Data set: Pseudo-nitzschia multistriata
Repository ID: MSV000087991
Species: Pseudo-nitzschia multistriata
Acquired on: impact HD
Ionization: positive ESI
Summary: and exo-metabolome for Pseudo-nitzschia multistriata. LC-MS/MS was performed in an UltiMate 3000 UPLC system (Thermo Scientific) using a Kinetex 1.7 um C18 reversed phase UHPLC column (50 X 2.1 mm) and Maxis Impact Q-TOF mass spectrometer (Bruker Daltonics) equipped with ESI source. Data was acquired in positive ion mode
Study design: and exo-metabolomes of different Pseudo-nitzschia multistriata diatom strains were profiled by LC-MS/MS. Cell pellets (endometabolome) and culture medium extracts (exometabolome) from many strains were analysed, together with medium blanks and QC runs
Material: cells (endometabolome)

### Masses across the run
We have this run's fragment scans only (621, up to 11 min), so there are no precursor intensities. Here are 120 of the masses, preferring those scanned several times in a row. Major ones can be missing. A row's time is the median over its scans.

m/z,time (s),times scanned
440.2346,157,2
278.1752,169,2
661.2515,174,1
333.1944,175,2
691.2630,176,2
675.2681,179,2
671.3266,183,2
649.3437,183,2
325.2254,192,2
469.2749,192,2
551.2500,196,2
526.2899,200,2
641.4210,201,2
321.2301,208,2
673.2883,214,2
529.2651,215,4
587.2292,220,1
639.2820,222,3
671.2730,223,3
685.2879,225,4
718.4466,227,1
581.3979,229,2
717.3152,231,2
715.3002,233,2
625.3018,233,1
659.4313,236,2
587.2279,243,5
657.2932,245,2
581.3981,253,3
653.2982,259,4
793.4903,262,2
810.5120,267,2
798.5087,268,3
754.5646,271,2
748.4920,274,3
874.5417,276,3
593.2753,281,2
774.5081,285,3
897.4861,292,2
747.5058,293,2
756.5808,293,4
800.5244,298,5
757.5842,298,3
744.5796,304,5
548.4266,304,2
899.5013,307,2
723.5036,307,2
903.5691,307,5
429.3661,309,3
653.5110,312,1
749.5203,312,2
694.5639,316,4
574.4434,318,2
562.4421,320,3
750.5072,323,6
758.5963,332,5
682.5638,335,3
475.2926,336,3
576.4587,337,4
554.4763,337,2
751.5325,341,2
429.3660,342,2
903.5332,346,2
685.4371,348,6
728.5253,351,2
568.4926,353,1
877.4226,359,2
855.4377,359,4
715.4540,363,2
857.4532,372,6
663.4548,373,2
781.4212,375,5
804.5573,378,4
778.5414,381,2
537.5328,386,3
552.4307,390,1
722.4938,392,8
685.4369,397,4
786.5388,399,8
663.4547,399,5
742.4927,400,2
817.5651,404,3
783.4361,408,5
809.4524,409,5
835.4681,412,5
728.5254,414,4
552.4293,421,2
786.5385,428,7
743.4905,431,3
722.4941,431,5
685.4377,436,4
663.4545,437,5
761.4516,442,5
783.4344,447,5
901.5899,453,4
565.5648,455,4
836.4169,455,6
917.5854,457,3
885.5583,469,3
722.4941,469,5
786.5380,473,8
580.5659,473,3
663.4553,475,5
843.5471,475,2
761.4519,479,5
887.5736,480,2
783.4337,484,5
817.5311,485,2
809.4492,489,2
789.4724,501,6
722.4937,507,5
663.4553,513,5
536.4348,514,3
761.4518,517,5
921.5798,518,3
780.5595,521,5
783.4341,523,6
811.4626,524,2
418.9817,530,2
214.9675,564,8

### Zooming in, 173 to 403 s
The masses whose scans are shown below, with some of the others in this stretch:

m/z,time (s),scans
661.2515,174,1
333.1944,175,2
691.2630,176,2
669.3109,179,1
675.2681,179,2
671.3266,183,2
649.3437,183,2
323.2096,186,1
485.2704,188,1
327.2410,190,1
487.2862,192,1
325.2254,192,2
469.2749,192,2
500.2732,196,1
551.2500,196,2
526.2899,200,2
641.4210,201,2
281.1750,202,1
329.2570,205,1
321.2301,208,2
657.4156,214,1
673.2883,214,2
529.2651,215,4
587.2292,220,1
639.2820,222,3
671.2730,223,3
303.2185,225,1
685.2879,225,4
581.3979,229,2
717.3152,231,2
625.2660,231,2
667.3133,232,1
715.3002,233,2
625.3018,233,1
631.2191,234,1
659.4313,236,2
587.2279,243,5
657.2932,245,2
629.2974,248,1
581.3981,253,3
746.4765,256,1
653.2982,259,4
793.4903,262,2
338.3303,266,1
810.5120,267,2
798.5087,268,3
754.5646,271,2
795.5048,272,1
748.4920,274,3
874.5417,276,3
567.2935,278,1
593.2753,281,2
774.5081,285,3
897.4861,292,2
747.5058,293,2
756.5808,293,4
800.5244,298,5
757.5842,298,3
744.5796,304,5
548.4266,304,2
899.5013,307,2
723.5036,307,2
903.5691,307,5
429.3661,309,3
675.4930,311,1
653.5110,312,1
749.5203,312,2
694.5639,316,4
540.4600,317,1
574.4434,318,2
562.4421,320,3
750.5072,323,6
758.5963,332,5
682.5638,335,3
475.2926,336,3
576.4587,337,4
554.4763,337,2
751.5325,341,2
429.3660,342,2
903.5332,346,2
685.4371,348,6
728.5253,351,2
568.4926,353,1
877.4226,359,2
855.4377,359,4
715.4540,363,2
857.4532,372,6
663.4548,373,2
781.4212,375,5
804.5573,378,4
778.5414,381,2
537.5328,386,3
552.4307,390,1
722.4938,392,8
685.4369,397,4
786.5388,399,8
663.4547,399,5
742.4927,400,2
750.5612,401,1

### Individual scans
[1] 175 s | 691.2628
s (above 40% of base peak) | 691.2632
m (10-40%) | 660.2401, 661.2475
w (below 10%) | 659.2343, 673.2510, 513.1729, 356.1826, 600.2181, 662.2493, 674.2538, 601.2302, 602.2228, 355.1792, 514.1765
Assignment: Neutral losses: H2O to 673.2510, CH4O to 659.2343.

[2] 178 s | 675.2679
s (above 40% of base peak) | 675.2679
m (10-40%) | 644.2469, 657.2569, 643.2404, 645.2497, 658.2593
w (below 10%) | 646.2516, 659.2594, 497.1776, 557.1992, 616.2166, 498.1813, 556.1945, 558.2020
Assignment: Neutral losses: H2O to 657.2569, CH4O to 643.2404. Candidate ion formulas, none certain: C32H40FN4O11+ 0.86; C35H39N4O10+ 0.14. The first would be C32H39FN4O11 as [M+H]+.

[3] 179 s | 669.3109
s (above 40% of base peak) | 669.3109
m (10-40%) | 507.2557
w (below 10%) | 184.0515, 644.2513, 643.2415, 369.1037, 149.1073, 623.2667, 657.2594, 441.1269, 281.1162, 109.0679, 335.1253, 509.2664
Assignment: Neutral losses: C2H6O to 623.2667, C6H10O5 to 507.2557. Ion formula probably C31H50NaO14+. A better scan would help confirm this. Confidence 0.81.

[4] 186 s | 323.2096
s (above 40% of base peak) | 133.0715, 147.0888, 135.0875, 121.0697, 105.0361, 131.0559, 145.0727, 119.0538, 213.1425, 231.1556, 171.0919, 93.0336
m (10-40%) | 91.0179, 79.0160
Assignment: Low-mass fragments fit 171.0919 C11H11N2+, 93.0336 C6H5O+.

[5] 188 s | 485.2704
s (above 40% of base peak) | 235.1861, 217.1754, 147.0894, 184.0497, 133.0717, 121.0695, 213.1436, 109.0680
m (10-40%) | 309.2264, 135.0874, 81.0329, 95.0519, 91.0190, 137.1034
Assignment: Unassigned.

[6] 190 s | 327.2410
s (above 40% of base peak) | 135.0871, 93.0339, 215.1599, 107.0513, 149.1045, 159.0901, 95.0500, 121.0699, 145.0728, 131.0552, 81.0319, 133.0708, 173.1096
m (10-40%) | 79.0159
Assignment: Low-mass fragments fit 93.0339 C6H5O+.

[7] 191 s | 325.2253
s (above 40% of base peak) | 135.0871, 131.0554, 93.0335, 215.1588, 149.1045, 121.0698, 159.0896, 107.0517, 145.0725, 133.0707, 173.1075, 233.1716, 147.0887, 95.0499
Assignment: Low-mass fragments fit 173.1075 C11H13N2+, 93.0335 C6H5O+.

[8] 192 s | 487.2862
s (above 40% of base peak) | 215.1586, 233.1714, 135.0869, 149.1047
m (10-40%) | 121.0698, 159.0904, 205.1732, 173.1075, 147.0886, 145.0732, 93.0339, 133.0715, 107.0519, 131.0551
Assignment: Low-mass fragments fit 173.1075 C11H13N2+, 93.0339 C6H5O+.

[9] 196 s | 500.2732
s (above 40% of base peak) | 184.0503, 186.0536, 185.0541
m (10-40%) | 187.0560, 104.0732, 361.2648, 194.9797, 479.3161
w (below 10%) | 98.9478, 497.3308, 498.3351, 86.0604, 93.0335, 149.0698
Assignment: Low-mass fragments fit 93.0335 C6H5O+, 86.0604 C4H8NO+.

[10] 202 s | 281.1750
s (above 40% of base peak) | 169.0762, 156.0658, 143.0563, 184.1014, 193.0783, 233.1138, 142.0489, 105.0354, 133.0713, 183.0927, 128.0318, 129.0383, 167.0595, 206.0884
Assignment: Unknown.

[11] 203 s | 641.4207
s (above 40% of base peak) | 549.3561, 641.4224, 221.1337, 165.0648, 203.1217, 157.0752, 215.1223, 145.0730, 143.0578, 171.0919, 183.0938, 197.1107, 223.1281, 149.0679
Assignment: Low-mass fragments fit 171.0919 C11H11N2+.

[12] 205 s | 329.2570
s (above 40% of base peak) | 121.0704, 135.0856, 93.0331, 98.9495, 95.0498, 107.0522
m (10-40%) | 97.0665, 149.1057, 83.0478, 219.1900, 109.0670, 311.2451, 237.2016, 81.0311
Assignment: Neutral losses: H2O to 311.2451. Low-mass fragments fit 93.0331 C6H5O+.

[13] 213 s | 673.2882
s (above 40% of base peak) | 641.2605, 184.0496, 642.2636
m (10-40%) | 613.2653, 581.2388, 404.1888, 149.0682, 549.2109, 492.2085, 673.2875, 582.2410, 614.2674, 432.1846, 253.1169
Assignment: Neutral losses: CH4O to 641.2605, C2H4O2 to 613.2653. Ion C36H41N4O9+, likely [M+H]+ of C36H40N4O9; structure open. Confidence 0.83.

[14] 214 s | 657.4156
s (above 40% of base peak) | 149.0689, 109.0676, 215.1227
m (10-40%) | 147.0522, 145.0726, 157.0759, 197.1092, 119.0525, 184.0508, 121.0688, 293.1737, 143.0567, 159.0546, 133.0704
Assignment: Low-mass fragments fit 157.0759 C10H9N2+.

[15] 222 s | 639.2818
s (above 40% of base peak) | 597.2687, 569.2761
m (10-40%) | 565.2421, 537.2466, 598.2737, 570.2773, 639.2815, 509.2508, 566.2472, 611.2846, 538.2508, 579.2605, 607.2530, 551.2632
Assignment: Neutral losses: CO to 611.2846, CH4O to 607.2530, C2H2O to 597.2687, C2H4O2 to 579.2605. Ion C36H39N4O7+, likely [M+H]+ of C36H38N4O7; structure open. A better scan would help confirm this. Confidence 0.72.
Ranked candidates for C36H38N4O7 [M+H]+:
  0.14 C=CC1=C(C)C(C=C2N=C(C3=c4[nH]c(=Cc5[nH]c(C=O)c(C)c5CC)c(C)c4C(=O)C3C(=O)OC)C(CCC(=O)OC)C2C)=NC1=O
  0.05 C=Cc1c2[nH]c(c1CO)C=C1NC(=C3c4[nH]c(c(C)c4C(=O)C3C(=O)OC)C=c3[nH]c(c(C=O)c3CC)=C2)C(CCC(=O)OC)C1C
  0.03 C=Cc1c2[nH]c(c1C)C=C1NC(=C3c4[nH]c(c(CO)c4C(=O)C3C(=O)OC)C=c3[nH]c(c(C=O)c3CC)=C2)C(CCC(=O)OC)C1C
  0.78 none of these

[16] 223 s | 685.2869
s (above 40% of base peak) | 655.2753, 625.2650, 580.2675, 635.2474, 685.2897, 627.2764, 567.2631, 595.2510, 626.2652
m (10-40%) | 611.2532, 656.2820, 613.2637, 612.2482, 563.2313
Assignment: Neutral losses: CH2O to 655.2753, C2H4O2 to 625.2650. Ion C37H41N4O9+, likely [M+H]+ of C37H40N4O9; structure open. A better scan would help confirm this. Confidence 0.71.

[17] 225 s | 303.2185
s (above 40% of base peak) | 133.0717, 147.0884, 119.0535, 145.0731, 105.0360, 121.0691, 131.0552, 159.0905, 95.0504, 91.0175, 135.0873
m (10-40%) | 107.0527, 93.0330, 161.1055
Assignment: Low-mass fragments fit 93.0330 C6H5O+.

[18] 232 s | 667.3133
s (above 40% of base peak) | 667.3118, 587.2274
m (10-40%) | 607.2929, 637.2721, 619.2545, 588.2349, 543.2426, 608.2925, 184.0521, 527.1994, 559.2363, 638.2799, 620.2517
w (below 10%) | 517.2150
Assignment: Ion formula probably C38H43N4O7+. Confidence 0.55.

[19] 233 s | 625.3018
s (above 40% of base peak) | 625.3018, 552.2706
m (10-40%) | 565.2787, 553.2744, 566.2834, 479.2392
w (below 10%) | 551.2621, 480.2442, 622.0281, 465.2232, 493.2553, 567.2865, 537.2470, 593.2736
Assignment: Neutral losses: C2H4O2 to 565.2787. Ion formula probably C36H41N4O6+. A better scan would help confirm this.

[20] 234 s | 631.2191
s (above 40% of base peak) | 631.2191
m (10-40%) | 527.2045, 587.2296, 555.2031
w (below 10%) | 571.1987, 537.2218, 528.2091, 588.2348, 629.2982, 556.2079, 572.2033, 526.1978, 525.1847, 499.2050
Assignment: Neutral losses: CO2 to 587.2296. Ion C36H31N4O7+, likely [M+H]+ of C36H30N4O7; structure open.

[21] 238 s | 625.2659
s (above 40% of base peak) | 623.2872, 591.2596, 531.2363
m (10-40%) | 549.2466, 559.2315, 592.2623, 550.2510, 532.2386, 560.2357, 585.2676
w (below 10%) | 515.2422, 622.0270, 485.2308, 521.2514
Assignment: Ion formula probably C35H37N4O7+. A better scan would help confirm this.

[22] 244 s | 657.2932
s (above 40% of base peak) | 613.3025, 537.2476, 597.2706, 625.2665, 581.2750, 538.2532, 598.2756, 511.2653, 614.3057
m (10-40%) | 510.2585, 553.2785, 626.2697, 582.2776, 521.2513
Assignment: Neutral losses: CH4O to 625.2665, CO2 to 613.3025, C2H4O2 to 597.2706. Ion formula probably C36H41N4O8+. This ion alone may not settle the call. Confidence 0.71.

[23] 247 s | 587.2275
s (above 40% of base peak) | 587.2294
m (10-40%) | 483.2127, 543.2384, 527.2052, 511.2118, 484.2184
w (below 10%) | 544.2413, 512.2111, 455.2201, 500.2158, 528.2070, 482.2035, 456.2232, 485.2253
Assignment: Neutral losses: C2H4O2 to 527.2052. Candidate ion formulas, none certain: C26H39N2O11S+ 0.29.

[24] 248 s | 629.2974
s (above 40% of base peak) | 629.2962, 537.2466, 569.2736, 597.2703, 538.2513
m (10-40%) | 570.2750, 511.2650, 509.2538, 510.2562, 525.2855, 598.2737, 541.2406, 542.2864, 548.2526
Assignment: Neutral losses: CH4O to 597.2703, C2H4O2 to 569.2736.

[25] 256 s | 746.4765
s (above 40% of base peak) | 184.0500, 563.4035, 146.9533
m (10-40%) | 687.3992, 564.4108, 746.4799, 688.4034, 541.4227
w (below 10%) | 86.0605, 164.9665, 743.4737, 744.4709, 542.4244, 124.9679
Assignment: Low-mass fragments fit 86.0605 C4H8NO+. Candidate ion formulas, none certain: C40H70NNaO8P+ 0.09.

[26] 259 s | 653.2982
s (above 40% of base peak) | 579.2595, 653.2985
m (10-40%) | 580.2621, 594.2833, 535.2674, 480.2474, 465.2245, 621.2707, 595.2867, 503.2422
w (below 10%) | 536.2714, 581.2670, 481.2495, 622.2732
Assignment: Neutral losses: CH4O to 621.2707. Ion C37H41N4O7+, likely [M+H]+ of C37H40N4O7; structure open. Confidence 0.78.
Ranked candidates for C37H40N4O7 [M+H]+:
  0.13 C=Cc1c2[nH]c(c1C)C=C1N=C(C(=C(O)C(=O)OC)C3=NC(=CC4=NC(=C2)C(C)=C4CC)C(C)=C3C(=O)OC)C(CCC(=O)OC)C1C
  0.87 none of these

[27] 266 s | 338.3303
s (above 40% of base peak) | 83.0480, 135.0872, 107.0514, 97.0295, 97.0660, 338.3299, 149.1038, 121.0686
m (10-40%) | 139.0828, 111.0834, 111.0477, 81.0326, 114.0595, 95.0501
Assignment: No annotation.

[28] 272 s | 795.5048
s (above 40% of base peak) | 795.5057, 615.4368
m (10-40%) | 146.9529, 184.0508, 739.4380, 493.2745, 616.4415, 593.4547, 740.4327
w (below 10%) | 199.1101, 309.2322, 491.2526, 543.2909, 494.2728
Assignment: Not annotated.

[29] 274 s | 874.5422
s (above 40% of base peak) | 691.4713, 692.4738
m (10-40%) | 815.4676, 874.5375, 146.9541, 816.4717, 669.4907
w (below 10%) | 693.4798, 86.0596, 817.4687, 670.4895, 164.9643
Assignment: Neutral losses: C3H9N to 815.4676. Low-mass fragments fit 86.0596 C4H8NO+.

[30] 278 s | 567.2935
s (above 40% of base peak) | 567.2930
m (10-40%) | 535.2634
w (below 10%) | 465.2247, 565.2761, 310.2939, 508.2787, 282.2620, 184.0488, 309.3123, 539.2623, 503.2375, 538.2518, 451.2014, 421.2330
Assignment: Neutral losses: C2H4 to 539.2623. Ion formula probably C31H44NaO8+. A better scan would help confirm this.

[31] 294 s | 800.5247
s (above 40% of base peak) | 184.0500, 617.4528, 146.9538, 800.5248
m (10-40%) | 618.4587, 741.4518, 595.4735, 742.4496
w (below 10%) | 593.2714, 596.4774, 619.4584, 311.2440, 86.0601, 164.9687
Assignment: Ion formula probably C44H76NNaO8P+. Confidence 0.71.

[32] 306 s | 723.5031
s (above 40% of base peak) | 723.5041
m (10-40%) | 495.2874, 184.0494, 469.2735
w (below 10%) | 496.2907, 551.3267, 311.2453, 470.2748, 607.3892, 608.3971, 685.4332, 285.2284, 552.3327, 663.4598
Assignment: Ion formula probably C39H72NaO10+. A better scan would help confirm this.

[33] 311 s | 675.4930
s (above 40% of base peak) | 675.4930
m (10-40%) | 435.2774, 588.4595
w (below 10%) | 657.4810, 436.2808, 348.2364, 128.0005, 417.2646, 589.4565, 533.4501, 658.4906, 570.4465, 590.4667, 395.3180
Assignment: Neutral losses: H2O to 657.4810. Ion formula C37H68N2NaO7+; adduct and structure open.

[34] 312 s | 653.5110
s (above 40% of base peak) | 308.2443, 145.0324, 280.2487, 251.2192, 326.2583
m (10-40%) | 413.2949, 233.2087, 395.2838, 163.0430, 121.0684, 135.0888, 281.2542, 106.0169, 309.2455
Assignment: Ion formula C37H69N2O7+; adduct and structure open. This ion alone may not settle the call.

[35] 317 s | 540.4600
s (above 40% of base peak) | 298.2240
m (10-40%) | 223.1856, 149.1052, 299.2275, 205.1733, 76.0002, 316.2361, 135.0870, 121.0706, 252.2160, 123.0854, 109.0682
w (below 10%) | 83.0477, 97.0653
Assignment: Low-mass fragments fit 97.0653 C6H9O+.

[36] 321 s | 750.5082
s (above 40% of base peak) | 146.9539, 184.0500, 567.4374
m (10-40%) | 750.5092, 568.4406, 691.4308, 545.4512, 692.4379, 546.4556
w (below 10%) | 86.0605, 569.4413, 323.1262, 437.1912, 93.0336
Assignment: Low-mass fragments fit 93.0336 C6H5O+, 86.0605 C4H8NO+.

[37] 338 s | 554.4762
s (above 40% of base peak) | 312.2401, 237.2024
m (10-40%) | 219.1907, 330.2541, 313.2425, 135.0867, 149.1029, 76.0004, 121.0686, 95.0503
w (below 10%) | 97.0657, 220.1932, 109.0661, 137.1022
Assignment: Unassigned.

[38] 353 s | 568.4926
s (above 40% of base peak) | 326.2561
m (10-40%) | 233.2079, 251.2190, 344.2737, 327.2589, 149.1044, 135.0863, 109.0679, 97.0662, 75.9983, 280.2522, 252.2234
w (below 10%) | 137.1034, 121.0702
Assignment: No annotation.

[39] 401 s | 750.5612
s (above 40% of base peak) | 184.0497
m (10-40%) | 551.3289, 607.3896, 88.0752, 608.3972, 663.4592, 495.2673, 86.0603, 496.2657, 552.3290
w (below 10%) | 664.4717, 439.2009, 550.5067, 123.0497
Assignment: Low-mass fragments fit 88.0752 C4H10NO+, 86.0603 C4H8NO+.

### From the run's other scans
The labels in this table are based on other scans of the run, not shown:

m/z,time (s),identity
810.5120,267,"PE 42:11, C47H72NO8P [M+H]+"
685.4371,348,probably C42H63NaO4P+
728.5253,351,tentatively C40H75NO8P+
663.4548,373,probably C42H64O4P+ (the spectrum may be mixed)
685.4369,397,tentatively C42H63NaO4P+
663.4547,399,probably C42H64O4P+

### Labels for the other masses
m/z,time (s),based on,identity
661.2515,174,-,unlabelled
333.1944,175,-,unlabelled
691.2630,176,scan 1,unlabelled
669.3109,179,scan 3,tentatively C31H50NaO14+
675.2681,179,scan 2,unlabelled
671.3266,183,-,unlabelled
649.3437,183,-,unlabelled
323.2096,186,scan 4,unlabelled
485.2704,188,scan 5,unlabelled
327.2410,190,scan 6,unlabelled
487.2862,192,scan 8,unlabelled
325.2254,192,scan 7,unlabelled
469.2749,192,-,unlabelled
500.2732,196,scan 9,unlabelled
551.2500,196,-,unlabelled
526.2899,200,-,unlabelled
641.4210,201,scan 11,unlabelled
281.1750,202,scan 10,unlabelled
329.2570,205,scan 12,unlabelled
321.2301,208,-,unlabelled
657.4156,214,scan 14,unlabelled
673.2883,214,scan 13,probably C36H40N4O9 [M+H]+
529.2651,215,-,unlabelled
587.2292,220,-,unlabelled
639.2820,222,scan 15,probably C36H38N4O7 [M+H]+
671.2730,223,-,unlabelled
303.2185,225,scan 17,unlabelled
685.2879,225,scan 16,probably C37H40N4O9 [M+H]+
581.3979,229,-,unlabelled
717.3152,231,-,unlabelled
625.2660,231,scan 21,tentatively C35H37N4O7+
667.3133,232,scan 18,tentatively C38H43N4O7+
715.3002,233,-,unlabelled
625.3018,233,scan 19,tentatively C36H41N4O6+
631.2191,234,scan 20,probably C36H30N4O7 [M+H]+
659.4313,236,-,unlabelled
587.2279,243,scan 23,unlabelled
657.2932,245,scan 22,tentatively C36H41N4O8+
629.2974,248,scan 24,unlabelled
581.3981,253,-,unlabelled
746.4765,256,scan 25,unlabelled
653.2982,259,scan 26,probably C37H40N4O7 [M+H]+
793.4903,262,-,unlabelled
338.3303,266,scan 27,unlabelled
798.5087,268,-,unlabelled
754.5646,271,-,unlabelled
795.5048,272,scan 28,unlabelled
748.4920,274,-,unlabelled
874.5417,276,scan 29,unlabelled
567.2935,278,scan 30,tentatively C31H44NaO8+
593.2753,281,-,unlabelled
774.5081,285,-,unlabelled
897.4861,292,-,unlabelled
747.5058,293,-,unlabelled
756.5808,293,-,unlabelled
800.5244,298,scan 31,tentatively C44H76NNaO8P+
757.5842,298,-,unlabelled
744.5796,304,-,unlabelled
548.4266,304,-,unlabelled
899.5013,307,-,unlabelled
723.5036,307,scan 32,tentatively C39H72NaO10+
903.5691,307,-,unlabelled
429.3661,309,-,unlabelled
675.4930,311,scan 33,probably C37H68N2NaO7+
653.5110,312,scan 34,probably C37H69N2O7+
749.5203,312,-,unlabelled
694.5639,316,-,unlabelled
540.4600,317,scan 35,unlabelled
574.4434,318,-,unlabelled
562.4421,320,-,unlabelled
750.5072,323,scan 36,unlabelled
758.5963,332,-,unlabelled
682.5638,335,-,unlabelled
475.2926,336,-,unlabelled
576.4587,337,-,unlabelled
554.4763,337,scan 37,unlabelled
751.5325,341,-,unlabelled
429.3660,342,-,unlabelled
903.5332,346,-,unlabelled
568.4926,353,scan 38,unlabelled
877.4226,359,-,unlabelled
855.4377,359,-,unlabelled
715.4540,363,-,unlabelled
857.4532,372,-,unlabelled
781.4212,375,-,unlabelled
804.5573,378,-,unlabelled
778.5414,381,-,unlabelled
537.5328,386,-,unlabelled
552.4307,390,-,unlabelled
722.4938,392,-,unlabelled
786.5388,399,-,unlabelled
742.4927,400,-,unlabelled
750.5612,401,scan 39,unlabelled